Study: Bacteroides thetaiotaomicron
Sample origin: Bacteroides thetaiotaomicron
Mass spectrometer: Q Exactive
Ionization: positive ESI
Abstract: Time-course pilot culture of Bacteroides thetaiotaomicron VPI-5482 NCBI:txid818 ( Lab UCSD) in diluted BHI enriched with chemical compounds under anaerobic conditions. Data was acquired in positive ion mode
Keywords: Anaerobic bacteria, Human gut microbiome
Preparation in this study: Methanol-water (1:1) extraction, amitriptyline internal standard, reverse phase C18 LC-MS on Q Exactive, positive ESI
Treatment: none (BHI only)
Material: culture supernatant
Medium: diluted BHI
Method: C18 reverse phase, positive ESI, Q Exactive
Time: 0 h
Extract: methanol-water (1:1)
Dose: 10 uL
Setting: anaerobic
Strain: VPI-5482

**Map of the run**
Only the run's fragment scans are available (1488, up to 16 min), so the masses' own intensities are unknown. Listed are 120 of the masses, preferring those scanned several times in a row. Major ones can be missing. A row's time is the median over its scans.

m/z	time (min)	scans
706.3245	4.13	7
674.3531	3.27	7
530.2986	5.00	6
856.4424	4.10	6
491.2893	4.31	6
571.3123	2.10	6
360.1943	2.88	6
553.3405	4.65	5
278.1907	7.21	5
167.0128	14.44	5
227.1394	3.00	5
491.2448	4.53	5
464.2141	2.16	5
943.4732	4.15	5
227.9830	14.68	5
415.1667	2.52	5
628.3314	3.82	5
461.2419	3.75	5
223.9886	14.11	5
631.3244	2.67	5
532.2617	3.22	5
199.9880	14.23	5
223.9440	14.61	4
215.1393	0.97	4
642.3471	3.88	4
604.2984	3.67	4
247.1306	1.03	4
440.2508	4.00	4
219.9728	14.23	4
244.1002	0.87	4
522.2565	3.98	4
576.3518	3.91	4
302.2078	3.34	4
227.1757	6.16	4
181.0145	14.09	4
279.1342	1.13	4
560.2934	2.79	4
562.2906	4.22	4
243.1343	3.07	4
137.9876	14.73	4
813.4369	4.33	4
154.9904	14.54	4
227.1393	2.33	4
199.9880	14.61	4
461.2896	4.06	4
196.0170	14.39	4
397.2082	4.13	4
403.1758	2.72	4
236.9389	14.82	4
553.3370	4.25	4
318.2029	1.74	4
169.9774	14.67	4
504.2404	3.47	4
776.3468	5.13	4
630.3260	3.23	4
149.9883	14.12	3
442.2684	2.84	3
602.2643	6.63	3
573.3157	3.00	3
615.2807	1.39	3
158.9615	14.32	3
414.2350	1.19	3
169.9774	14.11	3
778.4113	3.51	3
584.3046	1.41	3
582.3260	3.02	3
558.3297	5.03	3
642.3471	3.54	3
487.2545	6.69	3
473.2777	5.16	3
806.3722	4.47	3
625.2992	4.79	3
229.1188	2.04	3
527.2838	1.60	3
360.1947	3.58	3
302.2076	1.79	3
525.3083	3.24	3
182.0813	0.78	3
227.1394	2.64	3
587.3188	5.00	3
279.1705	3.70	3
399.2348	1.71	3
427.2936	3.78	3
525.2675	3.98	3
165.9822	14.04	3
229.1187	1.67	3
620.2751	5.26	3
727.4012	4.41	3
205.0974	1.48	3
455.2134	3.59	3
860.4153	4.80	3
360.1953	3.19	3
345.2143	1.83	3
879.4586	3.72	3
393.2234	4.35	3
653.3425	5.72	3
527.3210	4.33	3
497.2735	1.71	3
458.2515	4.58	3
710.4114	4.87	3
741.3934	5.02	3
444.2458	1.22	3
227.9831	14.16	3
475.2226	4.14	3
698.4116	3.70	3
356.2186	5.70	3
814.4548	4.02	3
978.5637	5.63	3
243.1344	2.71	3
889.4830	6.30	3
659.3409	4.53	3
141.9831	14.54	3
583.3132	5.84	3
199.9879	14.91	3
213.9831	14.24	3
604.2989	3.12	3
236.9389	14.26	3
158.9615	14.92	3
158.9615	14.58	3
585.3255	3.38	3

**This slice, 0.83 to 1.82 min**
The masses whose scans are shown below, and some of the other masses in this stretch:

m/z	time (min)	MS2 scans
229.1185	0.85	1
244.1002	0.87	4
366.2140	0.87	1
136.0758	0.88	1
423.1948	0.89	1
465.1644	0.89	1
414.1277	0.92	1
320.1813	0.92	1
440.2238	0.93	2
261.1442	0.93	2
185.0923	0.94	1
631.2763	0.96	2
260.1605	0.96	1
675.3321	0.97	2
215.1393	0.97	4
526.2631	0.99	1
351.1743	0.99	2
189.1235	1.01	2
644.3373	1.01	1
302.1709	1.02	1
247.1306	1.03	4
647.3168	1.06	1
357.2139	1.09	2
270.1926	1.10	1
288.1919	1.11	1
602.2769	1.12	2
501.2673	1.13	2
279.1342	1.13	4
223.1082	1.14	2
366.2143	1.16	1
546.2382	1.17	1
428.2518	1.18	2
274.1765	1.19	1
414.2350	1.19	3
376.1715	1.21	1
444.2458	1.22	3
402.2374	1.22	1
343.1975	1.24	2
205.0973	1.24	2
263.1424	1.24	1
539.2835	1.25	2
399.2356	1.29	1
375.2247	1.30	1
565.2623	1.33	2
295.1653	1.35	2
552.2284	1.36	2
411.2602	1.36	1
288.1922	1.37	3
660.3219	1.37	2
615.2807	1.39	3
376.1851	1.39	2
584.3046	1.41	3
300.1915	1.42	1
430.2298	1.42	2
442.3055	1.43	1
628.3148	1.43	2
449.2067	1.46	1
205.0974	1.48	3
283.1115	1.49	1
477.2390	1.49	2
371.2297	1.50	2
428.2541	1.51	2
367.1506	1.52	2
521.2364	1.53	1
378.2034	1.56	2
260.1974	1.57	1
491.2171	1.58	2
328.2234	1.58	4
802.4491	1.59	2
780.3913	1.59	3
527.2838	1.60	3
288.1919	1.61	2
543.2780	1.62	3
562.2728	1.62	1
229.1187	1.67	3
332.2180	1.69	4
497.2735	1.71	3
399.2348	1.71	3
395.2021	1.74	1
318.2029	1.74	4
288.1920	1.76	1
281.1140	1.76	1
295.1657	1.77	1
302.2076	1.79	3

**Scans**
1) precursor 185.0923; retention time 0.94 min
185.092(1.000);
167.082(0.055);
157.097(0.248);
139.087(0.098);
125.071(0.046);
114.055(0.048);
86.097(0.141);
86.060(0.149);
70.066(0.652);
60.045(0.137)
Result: Ion formula C8H13N2O3+; adduct and structure open.
Fragment ions: 60.045: C2H6NO+; 70.066: C4H8N+; 86.060: C4H8NO+; 86.097: C5H12N+; 114.055: C5H8NO2+; 125.071: C6H9N2O+; 139.087: C7H11N2O+; 157.097: C7H13N2O2+; 167.082: C8H11N2O2+; 185.092: precursor
Structure candidates for C8H12N2O3 [M+H]+, most likely first: S,R,R-cyclo(Ala, OHPro), CC1N=C(O)C2CC(O)CN2C1=O (0.23); O=C1NC(CO)C(=O)N2CCCC12 (0.04); none of these (0.73)

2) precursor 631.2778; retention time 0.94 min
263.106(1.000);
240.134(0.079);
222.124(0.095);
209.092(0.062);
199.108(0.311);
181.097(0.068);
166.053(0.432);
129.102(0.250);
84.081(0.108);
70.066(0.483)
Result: Ion formula C26H43N6O10S+; adduct and structure open.
Fragment ions: 70.066: C4H8N+; 84.081: C5H10N+; 129.102: C6H13N2O+; 166.053: C5H12NO3S+; 181.097: C9H13N2O2+; 199.108: C9H15N2O3+; 209.092: C10H13N2O3+; 222.124: C11H16N3O2+; 240.134: C11H18N3O3+

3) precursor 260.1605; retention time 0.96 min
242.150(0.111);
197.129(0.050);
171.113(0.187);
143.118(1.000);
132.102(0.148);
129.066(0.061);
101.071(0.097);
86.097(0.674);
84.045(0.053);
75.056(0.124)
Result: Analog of Gly-Ile (CCC(C)C(NC(=O)CN)C(=O)O); mass difference +71.0371, +C3H5NO. Likely C11H21N3O4, observed as [M+H]+. The link is tentative.
Fragment ions: 75.056: C2H7N2O+; 84.045: C4H6NO+; 86.097: C5H12N+; 132.102: C6H14NO2+; 143.118: C7H15N2O+; 171.113: C8H15N2O2+; 197.129: C10H17N2O2+; 242.150: C11H20N3O3+

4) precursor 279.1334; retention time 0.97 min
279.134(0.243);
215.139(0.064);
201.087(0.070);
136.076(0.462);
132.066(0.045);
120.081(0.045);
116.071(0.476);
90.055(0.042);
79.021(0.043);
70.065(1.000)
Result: C14H19N2O4+; most likely C14H18N2O4 as [M+H]+. No structure assigned. Class: Carboxylic acids and derivatives.
Fragment ions: 70.065: C4H8N+; 90.055: C3H8NO2+; 116.071: C5H10NO2+; 120.081: C8H10N+; 132.066: C5H10NO3+; 136.076: C8H10NO+; 201.087: C8H13N2O4+; 279.134: precursor

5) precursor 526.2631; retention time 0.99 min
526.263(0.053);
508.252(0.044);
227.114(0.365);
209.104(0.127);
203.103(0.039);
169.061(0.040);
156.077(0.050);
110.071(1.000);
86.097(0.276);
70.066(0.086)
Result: C22H36N7O8+; most likely C22H35N7O8 as [M+H]+. No structure assigned.
Fragment ions: 70.066: C4H8N+; 86.097: C5H12N+; 110.071: C5H8N3+; 156.077: C6H10N3O2+; 169.061: C7H9N2O3+; 209.104: C9H13N4O2+; 227.114: C9H15N4O3+; 508.252: C22H34N7O7+; 526.263: precursor
Structure candidates for C22H35N7O8 [M+H]+, most likely first: CCC(C)C(NC(=O)CNC(=O)C(N)CCC(=O)O)C(=O)NC(Cc1cnc[nH]1)C(=O)NC(C)C(=O)O (in silico) (0.14); CC(C)CC(NC(=O)CNC(=O)C(N)CCC(=O)O)C(=O)NC(Cc1cnc[nH]1)C(=O)NC(C)C(=O)O (0.08); none of these (0.78)

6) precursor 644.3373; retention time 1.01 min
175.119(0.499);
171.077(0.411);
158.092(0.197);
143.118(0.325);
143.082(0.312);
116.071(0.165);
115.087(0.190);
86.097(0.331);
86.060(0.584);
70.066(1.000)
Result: C26H46N9O10+; most likely C26H45N9O10 as [M+H]+. No structure assigned.
Fragment ions: 70.066: C4H8N+; 86.060: C4H8NO+; 86.097: C5H12N+; 115.087: C5H11N2O+; 116.071: C5H10NO2+; 143.082: C6H11N2O2+; 143.118: C7H15N2O+; 158.092: C6H12N3O2+; 171.077: C7H11N2O3+; 175.119: C6H15N4O2+

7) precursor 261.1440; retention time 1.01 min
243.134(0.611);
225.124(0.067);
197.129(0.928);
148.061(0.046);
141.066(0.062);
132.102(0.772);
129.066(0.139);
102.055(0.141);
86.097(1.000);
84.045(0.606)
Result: C11H21N2O5+; most likely C11H20N2O5 as [M+H]+. No structure assigned. Class: Carboxylic acids and derivatives.
Fragment ions: 84.045: C4H6NO+; 86.097: C5H12N+; 102.055: C4H8NO2+; 129.066: C5H9N2O2+; 132.102: C6H14NO2+; 141.066: C6H9N2O2+; 148.061: C5H10NO4+; 197.129: C10H17N2O2+; 225.124: C11H17N2O3+; 243.134: C11H19N2O4+
Structure candidates for C11H20N2O5 [M+H]+, most likely first: glutamylisoleucine, CCC(C)C(NC(=O)C(N)CCC(=O)O)C(=O)O (0.43); Glu-Leu, CC(C)CC(NC(=O)C(N)CCC(=O)O)C(=O)O (0.03); gamma-Glu-Ile, CCC(C)C(NC(=O)CCC(N)C(=O)O)C(=O)O (0.03); none of these (0.51)

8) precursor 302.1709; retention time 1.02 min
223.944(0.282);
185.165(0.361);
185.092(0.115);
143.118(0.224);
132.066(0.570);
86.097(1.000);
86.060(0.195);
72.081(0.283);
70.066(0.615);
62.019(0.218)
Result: C13H24N3O5+; most likely C13H23N3O5 as [M+H]+. No structure assigned.
Fragment ions: 70.066: C4H8N+; 72.081: C4H10N+; 86.060: C4H8NO+; 86.097: C5H12N+; 132.066: C5H10NO3+; 143.118: C7H15N2O+; 185.092: C8H13N2O3+; 185.165: C10H21N2O+
Structure candidates for C13H23N3O5 [M+H]+, most likely first: Pro-Ser-Val, CC(C)C(NC(=O)C(CO)NC(=O)C1CCCN1)C(=O)O (0.11); none of these (0.89)

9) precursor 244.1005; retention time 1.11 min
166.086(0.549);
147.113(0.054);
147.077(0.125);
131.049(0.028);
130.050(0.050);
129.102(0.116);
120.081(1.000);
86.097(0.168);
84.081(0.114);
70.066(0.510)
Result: Candidate ion formulas, none certain: C11H18NO3S+ 0.72. If right, neutral C11H17NO3S, [M+H]+. Assuming C11H18NO3S+: fragment formulas: 166.086 C9H12NO2+, 130.050 C5H8NO3+, 120.081 C8H10N+, 86.097 C5H12N+, 84.081 C5H10N+, 70.066 C4H8N+.

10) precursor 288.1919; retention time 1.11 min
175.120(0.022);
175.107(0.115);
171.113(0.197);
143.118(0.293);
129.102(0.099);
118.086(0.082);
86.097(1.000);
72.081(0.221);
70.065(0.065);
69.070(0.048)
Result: [M+H]+ of C13H25N3O4; a weak lead is Ile-Gly-Val, CCC(C)C(N)C(=O)NCC(=O)NC(C(=O)O)C(C)C or something close to it. Class: Polypeptides.
Fragment ions: 69.070: C5H9+; 70.065: C4H8N+; 72.081: C4H10N+; 86.097: C5H12N+; 118.086: C5H12NO2+; 129.102: C6H13N2O+; 143.118: C7H15N2O+; 171.113: C8H15N2O2+; 175.107: C7H15N2O3+

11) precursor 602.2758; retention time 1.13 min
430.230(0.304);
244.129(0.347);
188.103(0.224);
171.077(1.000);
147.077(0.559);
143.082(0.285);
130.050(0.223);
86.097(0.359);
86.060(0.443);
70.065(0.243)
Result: Small ions: 171.077 C7H11N2O3+, 147.077 C5H11N2O3+, 143.082 C6H11N2O2+, 130.050 C5H8NO3+, 86.097 C5H12N+, 86.060 C4H8NO+, 70.065 C4H8N+. Commonly read as 86.097 (leucine or isoleucine immonium), 70.065 (proline immonium), though other structures fit.

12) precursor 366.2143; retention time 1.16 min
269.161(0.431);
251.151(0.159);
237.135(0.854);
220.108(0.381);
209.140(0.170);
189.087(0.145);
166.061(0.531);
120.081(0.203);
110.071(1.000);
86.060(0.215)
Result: C17H28N5O4+; most likely C17H27N5O4 as [M+H]+. No structure assigned.
Fragment ions: 86.060: C4H8NO+; 110.071: C5H8N3+; 120.081: C8H10N+; 166.061: C7H8N3O2+; 189.087: C7H13N2O4+; 209.140: C10H17N4O+; 220.108: C11H14N3O2+; 237.135: C11H17N4O2+; 251.151: C12H19N4O2+; 269.161: C12H21N4O3+
Structure candidates for C17H27N5O4 [M+H]+, most likely first: CC(C)CC(NC(=O)C(Cc1cnc[nH]1)NC(=O)C1CCCN1)C(=O)O (0.09); CCC(C)C(N)C(=O)NC(Cc1cnc[nH]1)C(=O)N1CCCC1C(=O)O (0.06); COC(=O)C1CCCN1C(=O)C(NC(=O)C(N)Cc1cnc[nH]1)C(C)C (in silico) (0.04); none of these (0.81)

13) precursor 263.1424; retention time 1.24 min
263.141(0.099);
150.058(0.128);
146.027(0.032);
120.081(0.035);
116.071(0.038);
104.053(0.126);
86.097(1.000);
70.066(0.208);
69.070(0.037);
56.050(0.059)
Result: C11H23N2O3S+; most likely C11H22N2O3S as [M+H]+. No structure assigned. Class: Carboxylic acids and derivatives.
Fragment ions: 56.050: C3H6N+; 70.066: C4H8N+; 86.097: C5H12N+; 104.053: C4H10NS+; 150.058: C5H12NO2S+; 263.141: precursor
Structure candidates for C11H22N2O3S [M+H]+, most likely first: Leu-met, CSCCC(NC(=O)C(N)CC(C)C)C(=O)O (0.17); H-Ile-Met-OH, CCC(C)C(N)C(=O)NC(CCSC)C(=O)O (0.07); none of these (0.76)

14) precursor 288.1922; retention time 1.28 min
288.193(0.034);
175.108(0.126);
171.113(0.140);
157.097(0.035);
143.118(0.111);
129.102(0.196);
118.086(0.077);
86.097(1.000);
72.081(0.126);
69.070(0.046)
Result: [M+H]+ of C13H25N3O4; a weak lead is Ile-Gly-Val, CCC(C)C(N)C(=O)NCC(=O)NC(C(=O)O)C(C)C or something close to it.
Fragment ions: 69.070: C5H9+; 72.081: C4H10N+; 86.097: C5H12N+; 118.086: C5H12NO2+; 129.102: C6H13N2O+; 143.118: C7H15N2O+; 171.113: C8H15N2O2+; 175.108: C7H15N2O3+; 288.193: precursor

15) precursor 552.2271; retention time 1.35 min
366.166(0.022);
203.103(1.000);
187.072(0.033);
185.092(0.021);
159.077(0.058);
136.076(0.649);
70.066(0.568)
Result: Small ions: 159.077 C6H11N2O3+, 136.076 C8H10NO+, 70.066 C4H8N+. Commonly read as 136.076 (tyrosine immonium), 70.066 (proline immonium), though other structures fit.

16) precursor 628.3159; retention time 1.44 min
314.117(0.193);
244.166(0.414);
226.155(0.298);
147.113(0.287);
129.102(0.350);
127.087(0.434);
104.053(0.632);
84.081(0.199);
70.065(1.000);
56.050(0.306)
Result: C27H46N7O8S+; most likely C27H45N7O8S as [M+H]+. No structure assigned. Class: Polypeptides.
Fragment ions: 56.050: C3H6N+; 70.065: C4H8N+; 84.081: C5H10N+; 104.053: C4H10NS+; 127.087: C6H11N2O+; 129.102: C6H13N2O+; 147.113: C6H15N2O2+; 226.155: C11H20N3O2+; 244.166: C11H22N3O3+
Structure candidates for C27H45N7O8S [M+H]+, most likely first: CSCCC(NC(=O)C(C)NC(=O)C1CCC(=O)N1)C(=O)NC(C)C(=O)N1CCCC1C(=O)NC(CCCCN)C(=O)O (in silico) (0.14); none of these (0.86)

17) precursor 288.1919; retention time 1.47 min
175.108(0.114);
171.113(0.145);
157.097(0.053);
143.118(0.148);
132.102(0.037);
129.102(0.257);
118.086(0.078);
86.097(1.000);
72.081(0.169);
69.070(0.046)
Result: [M+H]+ of C13H25N3O4; a weak lead is Ile-Gly-Val, CCC(C)C(N)C(=O)NCC(=O)NC(C(=O)O)C(C)C or something close to it.
Fragment ions: 69.070: C5H9+; 72.081: C4H10N+; 86.097: C5H12N+; 118.086: C5H12NO2+; 129.102: C6H13N2O+; 143.118: C7H15N2O+; 157.097: C7H13N2O2+; 171.113: C8H15N2O2+; 175.108: C7H15N2O3+

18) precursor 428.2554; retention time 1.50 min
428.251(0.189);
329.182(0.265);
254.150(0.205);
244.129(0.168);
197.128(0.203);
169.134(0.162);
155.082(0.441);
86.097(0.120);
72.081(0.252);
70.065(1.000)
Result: Candidate ion formulas, none certain: C24H34N3O4+ 0.53. If right, neutral C24H33N3O4, [M+H]+. Assuming C24H34N3O4+: assigned ions: 254.150 C12H20N3O3+, 244.129 C10H18N3O4+, 197.128 C10H17N2O2+, 169.134 C9H17N2O+, 155.082 C7H11N2O2+, 86.097 C5H12N+, 72.081 C4H10N+, 70.065 C4H8N+.

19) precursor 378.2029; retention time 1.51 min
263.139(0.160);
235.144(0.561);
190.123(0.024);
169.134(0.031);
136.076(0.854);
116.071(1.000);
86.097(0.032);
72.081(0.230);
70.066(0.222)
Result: C19H28N3O5+; most likely C19H27N3O5 as [M+H]+. No structure assigned. Class: Carboxylic acids and derivatives.
Fragment ions: 70.066: C4H8N+; 72.081: C4H10N+; 116.071: C5H10NO2+; 136.076: C8H10NO+; 235.144: C13H19N2O2+; 263.139: C14H19N2O3+
Structure candidates for C19H27N3O5 [M+H]+, most likely first: Val-Tyr-Pro, CC(C)C(N)C(=O)NC(Cc1ccc(O)cc1)C(=O)N1CCCC1C(=O)O (0.27); Tyr-Val-Pro, CC(C)C(NC(=O)C(N)Cc1ccc(O)cc1)C(=O)N1CCCC1C(=O)O (0.20); none of these (0.53)

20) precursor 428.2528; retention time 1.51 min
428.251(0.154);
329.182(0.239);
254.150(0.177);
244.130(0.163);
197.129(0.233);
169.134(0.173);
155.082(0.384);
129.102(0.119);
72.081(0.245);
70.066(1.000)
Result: C19H34N5O6+; most likely C19H33N5O6 as [M+H]+. No structure assigned. A better scan would help confirm this.
Fragment ions: 70.066: C4H8N+; 72.081: C4H10N+; 129.102: C6H13N2O+; 155.082: C7H11N2O2+; 169.134: C9H17N2O+; 197.129: C10H17N2O2+; 244.130: C10H18N3O4+; 254.150: C12H20N3O3+; 329.182: C14H25N4O5+; 428.251: precursor
Structure candidates for C19H33N5O6 [M+H]+, most likely first: CC(C)C(N)C(=O)N1CCCC1C(=O)NCC(=O)NC(C(=O)NCC(=O)O)C(C)C (0.43); none of these (0.57)

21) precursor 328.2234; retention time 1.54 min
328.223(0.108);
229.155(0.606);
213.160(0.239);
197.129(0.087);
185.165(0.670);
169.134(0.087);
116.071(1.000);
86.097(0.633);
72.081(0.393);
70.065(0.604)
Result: C16H30N3O4+; most likely C16H29N3O4 as [M+H]+. No structure assigned. Class: Carboxylic acids and derivatives.
Fragment ions: 70.065: C4H8N+; 72.081: C4H10N+; 86.097: C5H12N+; 116.071: C5H10NO2+; 169.134: C9H17N2O+; 185.165: C10H21N2O+; 197.129: C10H17N2O2+; 213.160: C11H21N2O2+; 229.155: C11H21N2O3+; 328.223: precursor
Structure candidates for C16H29N3O4 [M+H]+, most likely first: Ile-Val-Pro, CCC(C)C(N)C(=O)NC(C(=O)N1CCCC1C(=O)O)C(C)C (0.14); Leu-Val-Pro, CC(C)CC(N)C(=O)NC(C(=O)N1CCCC1C(=O)O)C(C)C (0.06); Val-Ile-Pro, CCC(C)C(NC(=O)C(N)C(C)C)C(=O)N1CCCC1C(=O)O (0.06); none of these (0.74)

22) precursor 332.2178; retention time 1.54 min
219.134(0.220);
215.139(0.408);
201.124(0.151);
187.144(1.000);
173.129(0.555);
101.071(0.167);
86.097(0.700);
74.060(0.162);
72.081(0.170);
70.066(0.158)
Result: [M+H]+ of C15H29N3O5; a weak lead is Ile-Thr-Val, CCC(C)C(N)C(=O)NC(C(=O)NC(C(=O)O)C(C)C)C(C)O or something close to it.
Fragment ions: 70.066: C4H8N+; 72.081: C4H10N+; 74.060: C3H8NO+; 86.097: C5H12N+; 101.071: C4H9N2O+; 173.129: C8H17N2O2+; 187.144: C9H19N2O2+; 201.124: C9H17N2O3+; 215.139: C10H19N2O3+; 219.134: C9H19N2O4+
Structure candidates for C15H29N3O5 [M+H]+, most likely first: Ile-Thr-Val, CCC(C)C(N)C(=O)NC(C(=O)NC(C(=O)O)C(C)C)C(C)O (0.41); Leu-Thr-Val, CC(C)CC(N)C(=O)NC(C(=O)NC(C(=O)O)C(C)C)C(C)O (0.07); none of these (0.52)

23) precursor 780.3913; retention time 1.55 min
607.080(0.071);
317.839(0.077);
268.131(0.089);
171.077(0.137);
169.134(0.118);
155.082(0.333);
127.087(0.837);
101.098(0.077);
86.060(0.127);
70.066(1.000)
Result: Tentative composition C34H54N9O12+. Class: Polypeptides.
Fragment ions: 70.066: C4H8N+; 86.060: C4H8NO+; 127.087: C6H11N2O+; 155.082: C7H11N2O2+; 169.134: C9H17N2O+; 171.077: C7H11N2O3+; 268.131: C13H14N7+

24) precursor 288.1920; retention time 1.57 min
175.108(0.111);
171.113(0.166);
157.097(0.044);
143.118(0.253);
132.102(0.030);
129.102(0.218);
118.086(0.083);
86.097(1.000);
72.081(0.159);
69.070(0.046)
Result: [M+H]+ of C13H25N3O4; a weak lead is Ile-Gly-Val, CCC(C)C(N)C(=O)NCC(=O)NC(C(=O)O)C(C)C or something close to it. Class: Polypeptides.
Fragment ions: 69.070: C5H9+; 72.081: C4H10N+; 86.097: C5H12N+; 118.086: C5H12NO2+; 129.102: C6H13N2O+; 143.118: C7H15N2O+; 157.097: C7H13N2O2+; 171.113: C8H15N2O2+; 175.108: C7H15N2O3+

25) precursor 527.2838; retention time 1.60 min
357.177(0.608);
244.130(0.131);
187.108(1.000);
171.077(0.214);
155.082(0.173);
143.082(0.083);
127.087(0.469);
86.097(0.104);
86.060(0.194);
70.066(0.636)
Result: C23H39N6O8+; most likely C23H38N6O8 as [M+H]+. No structure assigned.
Fragment ions: 70.066: C4H8N+; 86.060: C4H8NO+; 86.097: C5H12N+; 127.087: C6H11N2O+; 143.082: C6H11N2O2+; 155.082: C7H11N2O2+; 171.077: C7H11N2O3+; 187.108: C8H15N2O3+; 244.130: C10H18N3O4+; 357.177: C15H25N4O6+

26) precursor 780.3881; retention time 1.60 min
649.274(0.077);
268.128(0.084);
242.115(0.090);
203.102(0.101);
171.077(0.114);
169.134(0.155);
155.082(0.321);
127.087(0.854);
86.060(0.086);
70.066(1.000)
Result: Tentative composition C34H54N9O12+.
Fragment ions: 70.066: C4H8N+; 86.060: C4H8NO+; 127.087: C6H11N2O+; 155.082: C7H11N2O2+; 169.134: C9H17N2O+; 171.077: C7H11N2O3+; 203.102: C8H15N2O4+

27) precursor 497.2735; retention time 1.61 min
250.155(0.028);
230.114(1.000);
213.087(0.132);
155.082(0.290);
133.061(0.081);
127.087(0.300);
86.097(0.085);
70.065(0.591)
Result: [M+H]+ of C22H36N6O7; a weak lead is CCC(C)C(NC(=O)C1CCCN1C(=O)CN)C(=O)N1CCCC1C(=O)NC(CC(N)=O)C(=O)O or something close to it. Class: Polypeptides.
Fragment ions: 70.065: C4H8N+; 86.097: C5H12N+; 127.087: C6H11N2O+; 133.061: C4H9N2O3+; 155.082: C7H11N2O2+; 213.087: C9H13N2O4+; 230.114: C9H16N3O4+
Structure candidates for C22H36N6O7 [M+H]+, most likely first: CCC(C)C(NC(=O)C1CCCN1C(=O)CN)C(=O)N1CCCC1C(=O)NC(CC(N)=O)C(=O)O (0.20); CC(C)CC(NC(=O)C1CCCN1C(=O)CN)C(=O)N1CCCC1C(=O)NC(CC(N)=O)C(=O)O (in silico) (0.06); none of these (0.74)

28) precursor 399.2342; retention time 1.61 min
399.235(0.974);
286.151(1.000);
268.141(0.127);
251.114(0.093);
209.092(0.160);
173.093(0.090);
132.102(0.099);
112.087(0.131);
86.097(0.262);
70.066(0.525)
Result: Likely magnesium adduct ion: MgC18H35N2O6+.

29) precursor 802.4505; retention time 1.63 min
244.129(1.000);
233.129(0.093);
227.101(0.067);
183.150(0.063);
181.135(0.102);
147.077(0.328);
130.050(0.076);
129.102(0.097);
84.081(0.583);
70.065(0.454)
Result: Likely CC(NC(=O)C(N)CCCCN)C(=O)NC(C(=O)N1CCCC1C(=O)NC(Cc1ccc(O)cc1)C(=O)N1CCCC1C(=O)NC(CCC(N)=O)C(=O)O)C(C)C or a close isomer (C38H59N9O10, [M+H]+). Class: Carboxylic acids and derivatives.
Fragment ions: 70.065: C4H8N+; 84.081: C5H10N+; 129.102: C6H13N2O+; 130.050: C5H8NO3+; 147.077: C5H11N2O3+; 181.135: C10H17N2O+; 183.150: C10H19N2O+; 233.129: C13H17N2O2+; 244.129: C10H18N3O4+

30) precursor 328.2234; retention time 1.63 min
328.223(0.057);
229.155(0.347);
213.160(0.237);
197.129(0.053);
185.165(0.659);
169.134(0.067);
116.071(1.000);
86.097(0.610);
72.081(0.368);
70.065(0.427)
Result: C16H30N3O4+; most likely C16H29N3O4 as [M+H]+. No structure assigned. Class: Carboxylic acids and derivatives.
Fragment ions: 70.065: C4H8N+; 72.081: C4H10N+; 86.097: C5H12N+; 116.071: C5H10NO2+; 169.134: C9H17N2O+; 185.165: C10H21N2O+; 197.129: C10H17N2O2+; 213.160: C11H21N2O2+; 229.155: C11H21N2O3+; 328.223: precursor
Structure candidates for C16H29N3O4 [M+H]+, most likely first: Ile-Val-Pro, CCC(C)C(N)C(=O)NC(C(=O)N1CCCC1C(=O)O)C(C)C (0.10); Val-Ile-Pro, CCC(C)C(NC(=O)C(N)C(C)C)C(=O)N1CCCC1C(=O)O (0.08); Leu-Val-Pro, CC(C)CC(N)C(=O)NC(C(=O)N1CCCC1C(=O)O)C(C)C (0.06); Val-Leu-Pro, CC(C)CC(NC(=O)C(N)C(C)C)C(=O)N1CCCC1C(=O)O (0.04); none of these (0.72)

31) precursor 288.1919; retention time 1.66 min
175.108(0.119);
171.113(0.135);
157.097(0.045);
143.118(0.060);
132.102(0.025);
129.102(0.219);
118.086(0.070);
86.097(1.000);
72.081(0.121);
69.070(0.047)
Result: [M+H]+ of C13H25N3O4; a weak lead is Ile-Gly-Val, CCC(C)C(N)C(=O)NCC(=O)NC(C(=O)O)C(C)C or something close to it. Class: Polypeptides.
Fragment ions: 69.070: C5H9+; 72.081: C4H10N+; 86.097: C5H12N+; 118.086: C5H12NO2+; 129.102: C6H13N2O+; 143.118: C7H15N2O+; 157.097: C7H13N2O2+; 171.113: C8H15N2O2+; 175.108: C7H15N2O3+

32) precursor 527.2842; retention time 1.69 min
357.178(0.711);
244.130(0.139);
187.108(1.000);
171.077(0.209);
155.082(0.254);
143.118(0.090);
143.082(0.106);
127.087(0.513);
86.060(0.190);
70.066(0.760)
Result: C23H39N6O8+; most likely C23H38N6O8 as [M+H]+. No structure assigned.
Fragment ions: 70.066: C4H8N+; 86.060: C4H8NO+; 127.087: C6H11N2O+; 143.082: C6H11N2O2+; 143.118: C7H15N2O+; 155.082: C7H11N2O2+; 171.077: C7H11N2O3+; 187.108: C8H15N2O3+; 244.130: C10H18N3O4+; 357.178: C15H25N4O6+

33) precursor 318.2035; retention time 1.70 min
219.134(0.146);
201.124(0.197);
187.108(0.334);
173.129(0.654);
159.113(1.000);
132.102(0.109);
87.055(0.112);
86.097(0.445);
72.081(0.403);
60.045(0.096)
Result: C14H28N3O5+; most likely C14H27N3O5 as [M+H]+. No structure assigned.
Fragment ions: 60.045: C2H6NO+; 72.081: C4H10N+; 86.097: C5H12N+; 87.055: C3H7N2O+; 132.102: C6H14NO2+; 159.113: C7H15N2O2+; 173.129: C8H17N2O2+; 187.108: C8H15N2O3+; 201.124: C9H17N2O3+; 219.134: C9H19N2O4+
Structure candidates for C14H27N3O5 [M+H]+, most likely first: Ser-Val-Ile, CCC(C)C(NC(=O)C(NC(=O)C(N)CO)C(C)C)C(=O)O (0.20); Ser-Val-Leu, CC(C)CC(NC(=O)C(NC(=O)C(N)CO)C(C)C)C(=O)O (0.15); Ser-Leu-Val, CC(C)CC(NC(=O)C(N)CO)C(=O)NC(C(=O)O)C(C)C (0.07); none of these (0.58)

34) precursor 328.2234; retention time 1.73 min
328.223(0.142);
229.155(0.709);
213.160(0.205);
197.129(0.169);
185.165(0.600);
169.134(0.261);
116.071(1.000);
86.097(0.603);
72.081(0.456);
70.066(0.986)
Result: C16H30N3O4+; most likely C16H29N3O4 as [M+H]+. No structure assigned. Class: Carboxylic acids and derivatives.
Fragment ions: 70.066: C4H8N+; 72.081: C4H10N+; 86.097: C5H12N+; 116.071: C5H10NO2+; 169.134: C9H17N2O+; 185.165: C10H21N2O+; 197.129: C10H17N2O2+; 213.160: C11H21N2O2+; 229.155: C11H21N2O3+; 328.223: precursor
Structure candidates for C16H29N3O4 [M+H]+, most likely first: Ile-Val-Pro, CCC(C)C(N)C(=O)NC(C(=O)N1CCCC1C(=O)O)C(C)C (0.14); Leu-Val-Pro, CC(C)CC(N)C(=O)NC(C(=O)N1CCCC1C(=O)O)C(C)C (0.06); Val-Ile-Pro, CCC(C)C(NC(=O)C(N)C(C)C)C(=O)N1CCCC1C(=O)O (0.06); none of these (0.74)

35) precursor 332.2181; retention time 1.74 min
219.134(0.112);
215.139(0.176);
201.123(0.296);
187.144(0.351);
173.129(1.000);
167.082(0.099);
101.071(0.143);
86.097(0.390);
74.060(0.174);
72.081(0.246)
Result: C15H30N3O5+; most likely C15H29N3O5 as [M+H]+. No structure assigned.
Fragment ions: 72.081: C4H10N+; 74.060: C3H8NO+; 86.097: C5H12N+; 101.071: C4H9N2O+; 167.082: C8H11N2O2+; 173.129: C8H17N2O2+; 187.144: C9H19N2O2+; 201.123: C9H17N2O3+; 215.139: C10H19N2O3+; 219.134: C9H19N2O4+
Structure candidates for C15H29N3O5 [M+H]+, most likely first: Thr-Val-Leu, CC(C)CC(NC(=O)C(NC(=O)C(N)C(C)O)C(C)C)C(=O)O (0.20); Thr-Val-Ile, CCC(C)C(NC(=O)C(NC(=O)C(N)C(C)O)C(C)C)C(=O)O (0.14); none of these (0.66)

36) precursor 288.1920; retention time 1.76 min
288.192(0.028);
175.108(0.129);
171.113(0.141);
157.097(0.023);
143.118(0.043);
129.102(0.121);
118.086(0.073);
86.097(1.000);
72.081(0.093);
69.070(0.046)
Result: [M+H]+ of C13H25N3O4; a weak lead is Ile-Gly-Val, CCC(C)C(N)C(=O)NCC(=O)NC(C(=O)O)C(C)C or something close to it. Class: Polypeptides.
Fragment ions: 69.070: C5H9+; 72.081: C4H10N+; 86.097: C5H12N+; 118.086: C5H12NO2+; 129.102: C6H13N2O+; 143.118: C7H15N2O+; 171.113: C8H15N2O2+; 175.108: C7H15N2O3+; 288.192: precursor

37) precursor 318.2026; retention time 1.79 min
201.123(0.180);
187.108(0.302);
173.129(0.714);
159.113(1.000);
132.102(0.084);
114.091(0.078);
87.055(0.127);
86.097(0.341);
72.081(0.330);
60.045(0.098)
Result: C14H28N3O5+; most likely C14H27N3O5 as [M+H]+. No structure assigned.
Fragment ions: 60.045: C2H6NO+; 72.081: C4H10N+; 86.097: C5H12N+; 87.055: C3H7N2O+; 114.091: C6H12NO+; 132.102: C6H14NO2+; 159.113: C7H15N2O2+; 173.129: C8H17N2O2+; 187.108: C8H15N2O3+; 201.123: C9H17N2O3+
Structure candidates for C14H27N3O5 [M+H]+, most likely first: Ser-Val-Ile, CCC(C)C(NC(=O)C(NC(=O)C(N)CO)C(C)C)C(=O)O (0.20); Ser-Val-Leu, CC(C)CC(NC(=O)C(NC(=O)C(N)CO)C(C)C)C(=O)O (0.15); Ser-Leu-Val, CC(C)CC(NC(=O)C(N)CO)C(=O)NC(C(=O)O)C(C)C (0.07); none of these (0.58)

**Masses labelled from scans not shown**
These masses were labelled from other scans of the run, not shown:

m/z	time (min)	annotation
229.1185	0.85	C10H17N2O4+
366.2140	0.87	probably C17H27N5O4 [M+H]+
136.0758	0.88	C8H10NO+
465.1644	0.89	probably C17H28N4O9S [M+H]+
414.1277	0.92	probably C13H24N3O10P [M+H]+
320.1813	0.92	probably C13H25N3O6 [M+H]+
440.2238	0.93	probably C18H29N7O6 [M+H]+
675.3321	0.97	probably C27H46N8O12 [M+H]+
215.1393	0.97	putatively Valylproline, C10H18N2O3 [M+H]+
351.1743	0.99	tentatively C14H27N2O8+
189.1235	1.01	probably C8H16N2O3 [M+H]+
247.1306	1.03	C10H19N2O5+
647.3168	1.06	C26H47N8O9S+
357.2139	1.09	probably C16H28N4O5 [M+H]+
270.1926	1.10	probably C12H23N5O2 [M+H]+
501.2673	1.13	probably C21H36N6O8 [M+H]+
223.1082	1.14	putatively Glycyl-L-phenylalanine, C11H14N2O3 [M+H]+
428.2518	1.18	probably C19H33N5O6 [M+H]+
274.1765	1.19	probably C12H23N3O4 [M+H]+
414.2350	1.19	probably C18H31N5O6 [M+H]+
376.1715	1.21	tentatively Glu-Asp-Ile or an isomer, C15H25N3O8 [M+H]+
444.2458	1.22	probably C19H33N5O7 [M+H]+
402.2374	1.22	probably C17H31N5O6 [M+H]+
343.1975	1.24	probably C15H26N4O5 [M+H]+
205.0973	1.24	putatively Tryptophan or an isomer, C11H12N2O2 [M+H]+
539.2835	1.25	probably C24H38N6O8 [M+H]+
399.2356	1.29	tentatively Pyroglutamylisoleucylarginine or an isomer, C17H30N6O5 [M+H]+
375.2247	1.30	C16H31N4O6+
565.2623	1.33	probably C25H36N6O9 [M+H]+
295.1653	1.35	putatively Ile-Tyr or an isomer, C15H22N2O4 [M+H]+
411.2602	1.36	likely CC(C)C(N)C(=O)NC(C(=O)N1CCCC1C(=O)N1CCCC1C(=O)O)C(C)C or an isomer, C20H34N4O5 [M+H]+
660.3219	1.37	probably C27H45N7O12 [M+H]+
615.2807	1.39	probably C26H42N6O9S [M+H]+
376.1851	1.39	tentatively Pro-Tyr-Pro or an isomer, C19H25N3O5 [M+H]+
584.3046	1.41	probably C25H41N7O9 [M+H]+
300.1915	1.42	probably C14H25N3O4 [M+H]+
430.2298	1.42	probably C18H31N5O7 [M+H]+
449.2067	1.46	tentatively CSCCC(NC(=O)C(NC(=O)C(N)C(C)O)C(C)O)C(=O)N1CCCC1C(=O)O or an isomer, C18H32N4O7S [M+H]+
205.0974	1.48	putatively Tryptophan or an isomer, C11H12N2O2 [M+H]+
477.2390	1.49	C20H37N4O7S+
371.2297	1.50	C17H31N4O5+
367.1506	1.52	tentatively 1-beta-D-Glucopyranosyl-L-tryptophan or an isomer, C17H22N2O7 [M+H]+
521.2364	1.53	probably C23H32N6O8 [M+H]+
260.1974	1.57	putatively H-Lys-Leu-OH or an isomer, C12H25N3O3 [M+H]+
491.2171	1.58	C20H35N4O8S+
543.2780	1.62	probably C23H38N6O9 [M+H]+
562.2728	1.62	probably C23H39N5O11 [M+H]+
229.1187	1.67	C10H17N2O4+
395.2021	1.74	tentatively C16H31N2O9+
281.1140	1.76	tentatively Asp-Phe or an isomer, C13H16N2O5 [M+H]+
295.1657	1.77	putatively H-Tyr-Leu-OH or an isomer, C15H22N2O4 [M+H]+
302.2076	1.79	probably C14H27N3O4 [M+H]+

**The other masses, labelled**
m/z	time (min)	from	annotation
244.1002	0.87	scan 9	unknown
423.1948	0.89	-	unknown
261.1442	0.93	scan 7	probably C11H20N2O5 [M+H]+
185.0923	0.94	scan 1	C8H13N2O3+
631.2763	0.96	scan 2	C26H43N6O10S+
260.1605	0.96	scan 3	probably C11H21N3O4 [M+H]+
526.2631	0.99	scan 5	probably C22H35N7O8 [M+H]+
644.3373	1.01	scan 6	probably C26H45N9O10 [M+H]+
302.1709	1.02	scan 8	probably C13H23N3O5 [M+H]+
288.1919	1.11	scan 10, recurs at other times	tentatively Ile-Gly-Val or an isomer, C13H25N3O4 [M+H]+ (perhaps background, or a peak's tail)
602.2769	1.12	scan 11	unknown
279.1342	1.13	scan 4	probably C14H18N2O4 [M+H]+
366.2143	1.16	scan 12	probably C17H27N5O4 [M+H]+
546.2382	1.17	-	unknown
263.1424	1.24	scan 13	probably C11H22N2O3S [M+H]+
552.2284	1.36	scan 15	unknown
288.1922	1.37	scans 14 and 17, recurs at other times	tentatively Ile-Gly-Val or an isomer, C13H25N3O4 [M+H]+ (perhaps background, or a peak's tail)
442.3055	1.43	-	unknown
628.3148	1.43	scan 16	probably C27H45N7O8S [M+H]+
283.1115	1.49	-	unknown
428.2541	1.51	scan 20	probably C19H33N5O6 [M+H]+
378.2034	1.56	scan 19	probably C19H27N3O5 [M+H]+
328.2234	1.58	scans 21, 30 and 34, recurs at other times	probably C16H29N3O4 [M+H]+ (perhaps background, or a peak's tail)
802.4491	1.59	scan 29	likely CC(NC(=O)C(N)CCCCN)C(=O)NC(C(=O)N1CCCC1C(=O)NC(Cc1ccc(O)cc1)C(=O)N1CCCC1C(=O)NC(CCC(N)=O)C(=O)O)C(C)C or an isomer, C38H59N9O10 [M+H]+
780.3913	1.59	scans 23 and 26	tentatively C34H54N9O12+
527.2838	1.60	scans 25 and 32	probably C23H38N6O8 [M+H]+
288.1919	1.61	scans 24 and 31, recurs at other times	tentatively Ile-Gly-Val or an isomer, C13H25N3O4 [M+H]+ (perhaps background, or a peak's tail)
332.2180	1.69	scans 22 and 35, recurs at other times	tentatively Ile-Thr-Val or an isomer, C15H29N3O5 [M+H]+ (perhaps background, or a peak's tail)
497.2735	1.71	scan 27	tentatively CCC(C)C(NC(=O)C1CCCN1C(=O)CN)C(=O)N1CCCC1C(=O)NC(CC(N)=O)C(=O)O or an isomer, C22H36N6O7 [M+H]+
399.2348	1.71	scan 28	probably a magnesium adduct ion
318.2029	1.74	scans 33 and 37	probably C14H27N3O5 [M+H]+
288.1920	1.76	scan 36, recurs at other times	tentatively Ile-Gly-Val or an isomer, C13H25N3O4 [M+H]+ (perhaps background, or a peak's tail)